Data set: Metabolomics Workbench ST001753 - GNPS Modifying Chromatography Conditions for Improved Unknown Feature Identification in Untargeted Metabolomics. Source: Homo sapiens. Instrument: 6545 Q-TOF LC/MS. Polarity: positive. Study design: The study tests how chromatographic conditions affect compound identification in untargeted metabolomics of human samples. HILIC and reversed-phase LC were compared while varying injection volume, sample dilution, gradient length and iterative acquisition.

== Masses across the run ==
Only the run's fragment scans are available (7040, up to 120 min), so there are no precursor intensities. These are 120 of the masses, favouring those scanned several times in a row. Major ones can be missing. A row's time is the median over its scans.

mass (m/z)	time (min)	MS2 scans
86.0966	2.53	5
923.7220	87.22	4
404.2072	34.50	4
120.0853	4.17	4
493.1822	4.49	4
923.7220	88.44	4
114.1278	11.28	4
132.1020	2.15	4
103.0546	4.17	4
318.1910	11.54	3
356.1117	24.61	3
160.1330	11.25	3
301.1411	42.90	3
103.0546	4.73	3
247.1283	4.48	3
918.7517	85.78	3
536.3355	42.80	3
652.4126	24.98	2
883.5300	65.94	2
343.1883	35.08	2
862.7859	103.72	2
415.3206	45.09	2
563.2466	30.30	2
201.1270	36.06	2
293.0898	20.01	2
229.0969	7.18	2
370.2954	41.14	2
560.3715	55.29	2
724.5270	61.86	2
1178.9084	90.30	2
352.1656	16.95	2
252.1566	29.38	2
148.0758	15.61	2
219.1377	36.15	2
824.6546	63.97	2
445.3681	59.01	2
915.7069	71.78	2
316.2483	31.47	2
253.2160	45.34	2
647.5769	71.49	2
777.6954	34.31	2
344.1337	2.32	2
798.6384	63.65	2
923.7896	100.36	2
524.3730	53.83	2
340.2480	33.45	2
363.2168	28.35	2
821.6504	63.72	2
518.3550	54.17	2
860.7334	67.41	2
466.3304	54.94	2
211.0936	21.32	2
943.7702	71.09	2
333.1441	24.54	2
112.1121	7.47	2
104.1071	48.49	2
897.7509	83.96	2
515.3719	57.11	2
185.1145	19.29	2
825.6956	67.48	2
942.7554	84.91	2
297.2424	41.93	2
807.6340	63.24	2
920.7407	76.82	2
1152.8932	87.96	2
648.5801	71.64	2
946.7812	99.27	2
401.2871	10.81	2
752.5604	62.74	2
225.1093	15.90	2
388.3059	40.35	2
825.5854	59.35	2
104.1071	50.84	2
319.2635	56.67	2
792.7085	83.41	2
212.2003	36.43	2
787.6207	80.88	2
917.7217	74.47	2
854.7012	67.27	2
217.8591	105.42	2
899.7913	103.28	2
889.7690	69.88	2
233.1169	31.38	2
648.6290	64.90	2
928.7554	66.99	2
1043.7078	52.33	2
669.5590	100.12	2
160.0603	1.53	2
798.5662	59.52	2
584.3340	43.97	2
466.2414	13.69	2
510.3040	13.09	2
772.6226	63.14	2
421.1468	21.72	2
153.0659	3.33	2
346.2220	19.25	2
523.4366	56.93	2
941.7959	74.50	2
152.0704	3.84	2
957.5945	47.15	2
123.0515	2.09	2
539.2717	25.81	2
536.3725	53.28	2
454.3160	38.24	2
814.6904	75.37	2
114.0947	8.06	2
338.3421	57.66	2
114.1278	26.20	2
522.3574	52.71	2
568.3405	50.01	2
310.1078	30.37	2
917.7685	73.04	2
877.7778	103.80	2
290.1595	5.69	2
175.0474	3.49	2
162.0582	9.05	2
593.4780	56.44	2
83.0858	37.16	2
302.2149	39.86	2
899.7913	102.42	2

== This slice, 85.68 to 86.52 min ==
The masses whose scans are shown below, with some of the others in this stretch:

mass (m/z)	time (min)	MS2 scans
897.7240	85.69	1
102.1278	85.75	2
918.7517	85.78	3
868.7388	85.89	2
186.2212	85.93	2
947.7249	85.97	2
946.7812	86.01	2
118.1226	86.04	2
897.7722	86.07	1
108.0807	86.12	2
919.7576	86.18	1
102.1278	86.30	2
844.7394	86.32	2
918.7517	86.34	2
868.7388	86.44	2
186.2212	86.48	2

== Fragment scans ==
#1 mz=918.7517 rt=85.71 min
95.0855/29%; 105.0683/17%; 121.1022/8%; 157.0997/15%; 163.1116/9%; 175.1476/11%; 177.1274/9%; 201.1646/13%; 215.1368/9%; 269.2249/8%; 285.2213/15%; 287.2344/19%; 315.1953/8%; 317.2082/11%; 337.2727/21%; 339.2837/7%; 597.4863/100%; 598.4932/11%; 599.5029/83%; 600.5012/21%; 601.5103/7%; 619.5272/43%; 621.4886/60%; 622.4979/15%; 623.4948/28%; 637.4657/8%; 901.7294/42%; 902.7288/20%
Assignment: Lipid: TG 56:9 (C59H96O6, [M+NH4]+). Only the total of carbons and double bonds is known.
Fragment ions:
901.7294 C59H97O6+
621.4886 C41H65O4+
619.5272 C39H71O5+
599.5029 C39H67O4+
598.4932 C39H66O4+•
597.4863 C39H65O4+
337.2727 C21H37O3+
315.1953 C20H27O3+
285.2213 C20H29O+
269.2249 C20H29+
177.1274 C12H17O+
175.1476 C13H19+
163.1116 C11H15O+
95.0855 C7H11+

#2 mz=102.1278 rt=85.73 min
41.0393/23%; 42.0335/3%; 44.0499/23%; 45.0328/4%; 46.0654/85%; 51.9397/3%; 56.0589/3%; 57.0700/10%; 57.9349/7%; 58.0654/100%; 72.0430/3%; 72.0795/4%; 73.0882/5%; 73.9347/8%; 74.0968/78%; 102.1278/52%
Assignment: [M+H]+ of C6H15N; a weak lead is Triethylamine, CCN(CC)CC or something close to it.
Fragment ions:
102.1278 C6H16N+ precursor
74.0968 C4H12N+
58.0654 C3H8N+
57.0700 C4H9+
46.0654 C2H8N+
44.0499 C2H6N+
41.0393 C3H5+
Structure candidates for C6H15N [M+H]+, most likely first:
Triethylamine, CCN(CC)CC: 47%
something else: 53%

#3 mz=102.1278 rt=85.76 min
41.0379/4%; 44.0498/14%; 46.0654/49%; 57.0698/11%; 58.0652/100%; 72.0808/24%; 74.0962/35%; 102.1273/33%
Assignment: [M+H]+ of C6H15N; a weak lead is Triethylamine, CCN(CC)CC or something close to it.
Fragment ions:
102.1273 C6H16N+ precursor
74.0962 C4H12N+
72.0808 C4H10N+
58.0652 C3H8N+
57.0698 C4H9+
46.0654 C2H8N+
44.0498 C2H6N+
Structure candidates for C6H15N [M+H]+, most likely first:
Triethylamine, CCN(CC)CC: 48%
something else: 52%

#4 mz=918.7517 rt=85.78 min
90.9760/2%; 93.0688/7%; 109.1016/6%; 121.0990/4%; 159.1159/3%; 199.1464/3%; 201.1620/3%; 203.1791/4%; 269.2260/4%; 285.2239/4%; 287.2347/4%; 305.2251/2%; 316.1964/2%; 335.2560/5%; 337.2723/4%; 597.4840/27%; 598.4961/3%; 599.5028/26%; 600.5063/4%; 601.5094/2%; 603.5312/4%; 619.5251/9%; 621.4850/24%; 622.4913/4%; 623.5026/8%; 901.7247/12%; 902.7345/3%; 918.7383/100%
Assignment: triacylglycerol; TG 56:9; C59H96O6; [M+NH4]+. Only the total of carbons and double bonds is known.
Fragment ions:
902.7345 C59H98O6+•
901.7247 C59H97O6+
623.5026 C41H67O4+
621.4850 C41H65O4+
603.5312 C39H71O4+
599.5028 C39H67O4+
598.4961 C42H64NO+
597.4840 C39H65O4+
337.2723 C21H37O3+
335.2560 C21H35O3+
305.2251 C23H29+
269.2260 C20H29+
203.1791 C15H23+
159.1159 C12H15+
109.1016 C8H13+
93.0688 C7H9+

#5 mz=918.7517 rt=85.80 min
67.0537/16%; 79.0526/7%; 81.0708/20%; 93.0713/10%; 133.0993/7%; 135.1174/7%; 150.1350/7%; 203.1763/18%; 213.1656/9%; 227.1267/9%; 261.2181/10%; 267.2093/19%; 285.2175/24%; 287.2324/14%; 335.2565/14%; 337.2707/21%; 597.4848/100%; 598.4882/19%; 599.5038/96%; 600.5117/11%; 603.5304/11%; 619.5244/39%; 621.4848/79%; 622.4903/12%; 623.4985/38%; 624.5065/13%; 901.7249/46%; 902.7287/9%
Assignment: Lipid: TG 56:9 (C59H96O6, [M+NH4]+). Sum composition; the individual chains are not resolved.
Fragment ions:
901.7249 C59H97O6+
621.4848 C41H65O4+
600.5117 C42H66NO+
599.5038 C39H67O4+
597.4848 C39H65O4+
335.2565 C21H35O3+
267.2093 C20H27+
227.1267 C12H19O4+
135.1174 C10H15+
67.0537 C5H7+

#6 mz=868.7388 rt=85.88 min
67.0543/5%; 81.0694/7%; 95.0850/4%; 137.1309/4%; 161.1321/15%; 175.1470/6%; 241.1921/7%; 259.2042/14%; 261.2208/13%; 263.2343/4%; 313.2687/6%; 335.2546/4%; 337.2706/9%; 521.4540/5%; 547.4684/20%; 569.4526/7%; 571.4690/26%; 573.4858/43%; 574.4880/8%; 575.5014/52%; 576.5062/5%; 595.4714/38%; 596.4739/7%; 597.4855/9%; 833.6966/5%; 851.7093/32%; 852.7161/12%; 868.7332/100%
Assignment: Lipid: TG 52:6 (C55H94O6, [M+NH4]+). Only the total of carbons and double bonds is known.
Fragment ions:
868.7332 C55H98NO6+ precursor
852.7161 C55H96O6+•
851.7093 C55H95O6+
833.6966 C55H93O5+
597.4855 C39H65O4+
595.4714 C39H63O4+
575.5014 C37H67O4+
573.4858 C37H65O4+
571.4690 C37H63O4+
569.4526 C37H61O4+
547.4684 C35H63O4+
521.4540 C33H61O4+
261.2208 C18H29O+
259.2042 C18H27O+
175.1470 C13H19+
161.1321 C12H17+
95.0850 C7H11+
81.0694 C6H9+
67.0543 C5H7+

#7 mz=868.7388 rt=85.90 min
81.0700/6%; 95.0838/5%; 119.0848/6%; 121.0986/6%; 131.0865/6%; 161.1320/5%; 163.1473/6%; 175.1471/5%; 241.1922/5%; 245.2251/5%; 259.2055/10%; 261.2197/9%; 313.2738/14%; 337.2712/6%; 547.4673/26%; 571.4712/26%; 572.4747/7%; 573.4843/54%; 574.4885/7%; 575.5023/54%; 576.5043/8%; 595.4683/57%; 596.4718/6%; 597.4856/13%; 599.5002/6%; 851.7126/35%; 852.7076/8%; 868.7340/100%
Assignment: [M+NH4]+ of TG 52:6, C55H94O6 (rule-based lipid annotation). Only the total of carbons and double bonds is known.
Fragment ions:
868.7340 C55H98NO6+ precursor
852.7076 C54H94NO6+
851.7126 C55H95O6+
599.5002 C39H67O4+
597.4856 C39H65O4+
595.4683 C39H63O4+
575.5023 C37H67O4+
573.4843 C37H65O4+
571.4712 C37H63O4+
313.2738 C19H37O3+
261.2197 C18H29O+
259.2055 C18H27O+
245.2251 C18H29+
175.1471 C13H19+
163.1473 C12H19+
161.1320 C12H17+
119.0848 C9H11+
81.0700 C6H9+

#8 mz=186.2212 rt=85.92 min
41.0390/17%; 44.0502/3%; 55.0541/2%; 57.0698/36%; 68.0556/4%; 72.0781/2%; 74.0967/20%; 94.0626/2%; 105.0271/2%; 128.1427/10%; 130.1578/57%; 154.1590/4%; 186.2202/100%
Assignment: Ion formula C12H28N+; adduct and structure open.
Fragment ions:
186.2202 C12H28N+ precursor
130.1578 C8H20N+
128.1427 C8H18N+
74.0967 C4H12N+
57.0698 C4H9+
44.0502 C2H6N+
41.0390 C3H5+

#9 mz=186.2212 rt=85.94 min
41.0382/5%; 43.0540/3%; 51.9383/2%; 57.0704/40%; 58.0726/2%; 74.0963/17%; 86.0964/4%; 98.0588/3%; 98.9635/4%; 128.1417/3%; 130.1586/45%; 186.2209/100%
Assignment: Ion formula C12H28N+; adduct and structure open.
Fragment ions:
186.2209 C12H28N+ precursor
130.1586 C8H20N+
86.0964 C5H12N+
74.0963 C4H12N+
57.0704 C4H9+
43.0540 C3H7+
41.0382 C3H5+

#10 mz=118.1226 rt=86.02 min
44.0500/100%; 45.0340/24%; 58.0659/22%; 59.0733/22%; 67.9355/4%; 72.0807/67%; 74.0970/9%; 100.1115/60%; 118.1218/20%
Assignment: Putatively N,N-Diethylethanolamine (C6H15NO, [M+H]+): CCN(CC)CCO.
Fragment ions:
118.1218 C6H16NO+ precursor
100.1115 C6H14N+
74.0970 C4H12N+
72.0807 C4H10N+
58.0659 C3H8N+
45.0340 C2H5O+
44.0500 C2H6N+

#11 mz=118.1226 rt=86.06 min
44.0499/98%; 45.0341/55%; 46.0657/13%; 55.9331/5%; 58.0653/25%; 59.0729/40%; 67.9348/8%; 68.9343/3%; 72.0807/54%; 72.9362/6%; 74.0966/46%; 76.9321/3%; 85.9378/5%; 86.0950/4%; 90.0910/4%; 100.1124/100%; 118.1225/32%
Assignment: [M+H]+, C6H15NO, CCN(CC)CCO, N,N-Diethylethanolamine [level 2].
Fragment ions:
118.1225 C6H16NO+ precursor
100.1124 C6H14N+
74.0966 C4H12N+
72.0807 C4H10N+
58.0653 C3H8N+
46.0657 C2H8N+
45.0341 C2H5O+
44.0499 C2H6N+

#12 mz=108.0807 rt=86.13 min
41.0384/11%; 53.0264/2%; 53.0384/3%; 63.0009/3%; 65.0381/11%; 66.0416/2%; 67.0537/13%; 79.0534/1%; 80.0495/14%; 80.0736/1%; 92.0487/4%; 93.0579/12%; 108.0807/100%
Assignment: Ion formula C7H10N+; adduct and structure open.
Fragment ions:
108.0807 C7H10N+ precursor
93.0579 C6H7N+•
92.0487 C6H6N+
80.0495 C5H6N+
79.0534 C6H7+
67.0537 C5H7+
65.0381 C5H5+
53.0384 C4H5+
41.0384 C3H5+

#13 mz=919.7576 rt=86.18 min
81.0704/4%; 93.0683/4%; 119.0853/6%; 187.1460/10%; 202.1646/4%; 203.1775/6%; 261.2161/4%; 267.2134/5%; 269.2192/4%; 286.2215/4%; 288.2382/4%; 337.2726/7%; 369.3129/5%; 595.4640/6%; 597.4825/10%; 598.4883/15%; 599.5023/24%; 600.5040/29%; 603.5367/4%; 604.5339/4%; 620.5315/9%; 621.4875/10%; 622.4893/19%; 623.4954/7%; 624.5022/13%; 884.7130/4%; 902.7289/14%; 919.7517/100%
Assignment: Losses from the precursor: NH3 to 902.7289. Fragments with one fitting formula: 119.0853 C9H11+, 81.0704 C6H9+. Formula: undetermined. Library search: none.

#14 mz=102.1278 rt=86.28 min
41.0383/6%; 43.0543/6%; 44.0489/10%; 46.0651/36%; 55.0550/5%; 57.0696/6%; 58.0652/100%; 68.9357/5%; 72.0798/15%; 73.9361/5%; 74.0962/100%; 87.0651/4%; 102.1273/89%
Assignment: [M+H]+ of C6H15N; a weak lead is Triethylamine, CCN(CC)CC or something close to it.
Fragment ions:
102.1273 C6H16N+ precursor
74.0962 C4H12N+
72.0798 C4H10N+
58.0652 C3H8N+
57.0696 C4H9+
55.0550 C4H7+
46.0651 C2H8N+
44.0489 C2H6N+
43.0543 C3H7+
41.0383 C3H5+
Structure candidates for C6H15N [M+H]+, most likely first:
Triethylamine, CCN(CC)CC: 47%
something else: 53%

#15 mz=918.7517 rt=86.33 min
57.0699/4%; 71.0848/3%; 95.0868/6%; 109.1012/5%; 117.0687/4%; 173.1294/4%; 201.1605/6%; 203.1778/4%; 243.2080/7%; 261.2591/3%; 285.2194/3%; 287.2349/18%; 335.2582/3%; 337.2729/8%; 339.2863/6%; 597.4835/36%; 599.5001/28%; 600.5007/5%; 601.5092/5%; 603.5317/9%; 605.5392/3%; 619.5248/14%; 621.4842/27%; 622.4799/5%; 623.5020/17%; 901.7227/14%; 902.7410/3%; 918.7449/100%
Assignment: Lipid: TG 56:9 (C59H96O6, [M+NH4]+). Sum composition; the individual chains are not resolved.
Fragment ions:
918.7449 C59H100NO6+ precursor
901.7227 C59H97O6+
623.5020 C41H67O4+
622.4799 C40H64NO4+
621.4842 C41H65O4+
603.5317 C39H71O4+
599.5001 C39H67O4+
337.2729 C21H37O3+
335.2582 C21H35O3+
287.2349 C20H31O+
285.2194 C20H29O+
117.0687 C9H9+
109.1012 C8H13+
71.0848 C5H11+
57.0699 C4H9+

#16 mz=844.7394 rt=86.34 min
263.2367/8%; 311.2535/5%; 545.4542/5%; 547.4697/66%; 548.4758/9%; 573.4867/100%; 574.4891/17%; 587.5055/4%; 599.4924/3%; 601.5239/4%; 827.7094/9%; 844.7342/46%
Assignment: [M+NH4]+ of TG 50:4, C53H94O6 (rule-based lipid annotation). Sum composition; the individual chains are not resolved.
Fragment ions:
844.7342 C53H98NO6+ precursor
827.7094 C53H95O6+
573.4867 C37H65O4+
547.4697 C35H63O4+
545.4542 C35H61O4+
263.2367 C18H31O+

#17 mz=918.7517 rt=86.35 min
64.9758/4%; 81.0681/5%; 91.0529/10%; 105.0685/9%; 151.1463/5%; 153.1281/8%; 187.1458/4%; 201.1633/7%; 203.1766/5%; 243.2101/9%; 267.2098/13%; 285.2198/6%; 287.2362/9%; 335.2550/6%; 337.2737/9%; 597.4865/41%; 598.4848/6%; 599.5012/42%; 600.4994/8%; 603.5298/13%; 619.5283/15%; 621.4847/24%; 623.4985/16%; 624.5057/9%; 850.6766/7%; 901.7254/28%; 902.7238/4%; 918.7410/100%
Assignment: triacylglycerol; TG 56:9; C59H96O6; [M+NH4]+.
Fragment ions:
902.7238 C58H96NO6+
901.7254 C59H97O6+
621.4847 C41H65O4+
619.5283 C39H71O5+
600.4994 C38H66NO4+
599.5012 C39H67O4+
597.4865 C39H65O4+
337.2737 C21H37O3+
287.2362 C20H31O+
285.2198 C20H29O+
267.2098 C20H27+
243.2101 C18H27+
201.1633 C15H21+

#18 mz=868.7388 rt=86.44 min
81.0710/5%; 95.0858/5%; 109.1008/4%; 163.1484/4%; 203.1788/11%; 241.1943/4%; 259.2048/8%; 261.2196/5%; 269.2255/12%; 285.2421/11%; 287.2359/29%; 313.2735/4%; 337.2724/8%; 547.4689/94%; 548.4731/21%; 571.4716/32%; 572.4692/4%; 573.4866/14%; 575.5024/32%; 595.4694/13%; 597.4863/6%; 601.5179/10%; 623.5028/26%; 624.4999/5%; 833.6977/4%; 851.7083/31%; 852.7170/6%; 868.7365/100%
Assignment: Level 3: TG 52:6 | C55H94O6 | [M+NH4]+.
Fragment ions:
868.7365 C55H98NO6+ precursor
851.7083 C55H95O6+
833.6977 C55H93O5+
624.4999 C40H66NO4+
623.5028 C41H67O4+
601.5179 C39H69O4+
597.4863 C39H65O4+
595.4694 C39H63O4+
575.5024 C37H67O4+
573.4866 C37H65O4+
571.4716 C37H63O4+
547.4689 C35H63O4+
337.2724 C21H37O3+
313.2735 C19H37O3+
287.2359 C20H31O+
285.2421 C17H33O3+
269.2255 C20H29+
261.2196 C18H29O+
259.2048 C18H27O+
241.1943 C18H25+
203.1788 C15H23+
163.1484 C12H19+
109.1008 C8H13+
95.0858 C7H11+

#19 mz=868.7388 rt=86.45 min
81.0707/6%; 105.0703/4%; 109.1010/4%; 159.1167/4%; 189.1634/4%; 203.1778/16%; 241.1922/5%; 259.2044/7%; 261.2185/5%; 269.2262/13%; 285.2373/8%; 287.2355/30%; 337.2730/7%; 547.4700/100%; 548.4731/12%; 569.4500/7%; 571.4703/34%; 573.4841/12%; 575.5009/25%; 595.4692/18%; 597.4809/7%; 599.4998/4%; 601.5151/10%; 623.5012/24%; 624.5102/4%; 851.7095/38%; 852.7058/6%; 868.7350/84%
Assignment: Lipid: TG 52:6 (C55H94O6, [M+NH4]+). Only the total of carbons and double bonds is known.
Fragment ions:
868.7350 C55H98NO6+ precursor
852.7058 C54H94NO6+
851.7095 C55H95O6+
623.5012 C41H67O4+
601.5151 C39H69O4+
599.4998 C39H67O4+
595.4692 C39H63O4+
575.5009 C37H67O4+
573.4841 C37H65O4+
571.4703 C37H63O4+
547.4700 C35H63O4+
337.2730 C21H37O3+
287.2355 C20H31O+
269.2262 C20H29+
259.2044 C18H27O+
189.1634 C14H21+
159.1167 C12H15+
109.1010 C8H13+

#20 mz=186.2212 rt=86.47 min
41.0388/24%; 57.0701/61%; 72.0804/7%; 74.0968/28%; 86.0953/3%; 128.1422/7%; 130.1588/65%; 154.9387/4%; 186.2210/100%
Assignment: Ion formula C12H28N+; adduct and structure open.
Fragment ions:
186.2210 C12H28N+ precursor
130.1588 C8H20N+
128.1422 C8H18N+
86.0953 C5H12N+
74.0968 C4H12N+
72.0804 C4H10N+
57.0701 C4H9+
41.0388 C3H5+

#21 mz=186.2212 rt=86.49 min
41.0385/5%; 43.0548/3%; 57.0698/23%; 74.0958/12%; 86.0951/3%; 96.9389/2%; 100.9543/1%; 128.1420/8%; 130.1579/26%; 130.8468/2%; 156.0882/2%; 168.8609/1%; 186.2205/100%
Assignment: Ion formula probably C12H28N+. This spectrum alone may not be enough to confirm it.
Fragment ions:
186.2205 C12H28N+ precursor
130.1579 C8H20N+
74.0958 C4H12N+
57.0698 C4H9+
43.0548 C3H7+
41.0385 C3H5+

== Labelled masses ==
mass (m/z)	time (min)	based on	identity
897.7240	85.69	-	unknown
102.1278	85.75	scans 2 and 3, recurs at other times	tentatively Triethylamine or an isomer, C6H15N [M+H]+, usually a lab contaminant (perhaps background, or a peak's tail)
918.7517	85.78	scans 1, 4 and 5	TG 56:9, C59H96O6 [M+NH4]+
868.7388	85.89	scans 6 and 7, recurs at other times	TG 52:6, C55H94O6 [M+NH4]+ (perhaps background, or a peak's tail)
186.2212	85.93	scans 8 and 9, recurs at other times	C12H28N+ (perhaps background, or a peak's tail)
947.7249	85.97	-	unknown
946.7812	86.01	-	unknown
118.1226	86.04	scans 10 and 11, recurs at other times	putatively N,N-Diethylethanolamine, C6H15NO [M+H]+, usually a lab contaminant (perhaps background, or a peak's tail)
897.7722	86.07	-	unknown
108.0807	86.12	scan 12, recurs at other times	C7H10N+ (perhaps background, or a peak's tail)
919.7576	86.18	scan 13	unknown
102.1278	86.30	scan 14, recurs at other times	tentatively Triethylamine or an isomer, C6H15N [M+H]+, usually a lab contaminant (perhaps background, or a peak's tail)
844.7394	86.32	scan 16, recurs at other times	TG 50:4, C53H94O6 [M+NH4]+ (perhaps background, or a peak's tail)
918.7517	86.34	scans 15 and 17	TG 56:9, C59H96O6 [M+NH4]+
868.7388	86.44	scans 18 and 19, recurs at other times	TG 52:6, C55H94O6 [M+NH4]+ (perhaps background, or a peak's tail)
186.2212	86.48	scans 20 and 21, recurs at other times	C12H28N+ (perhaps background, or a peak's tail)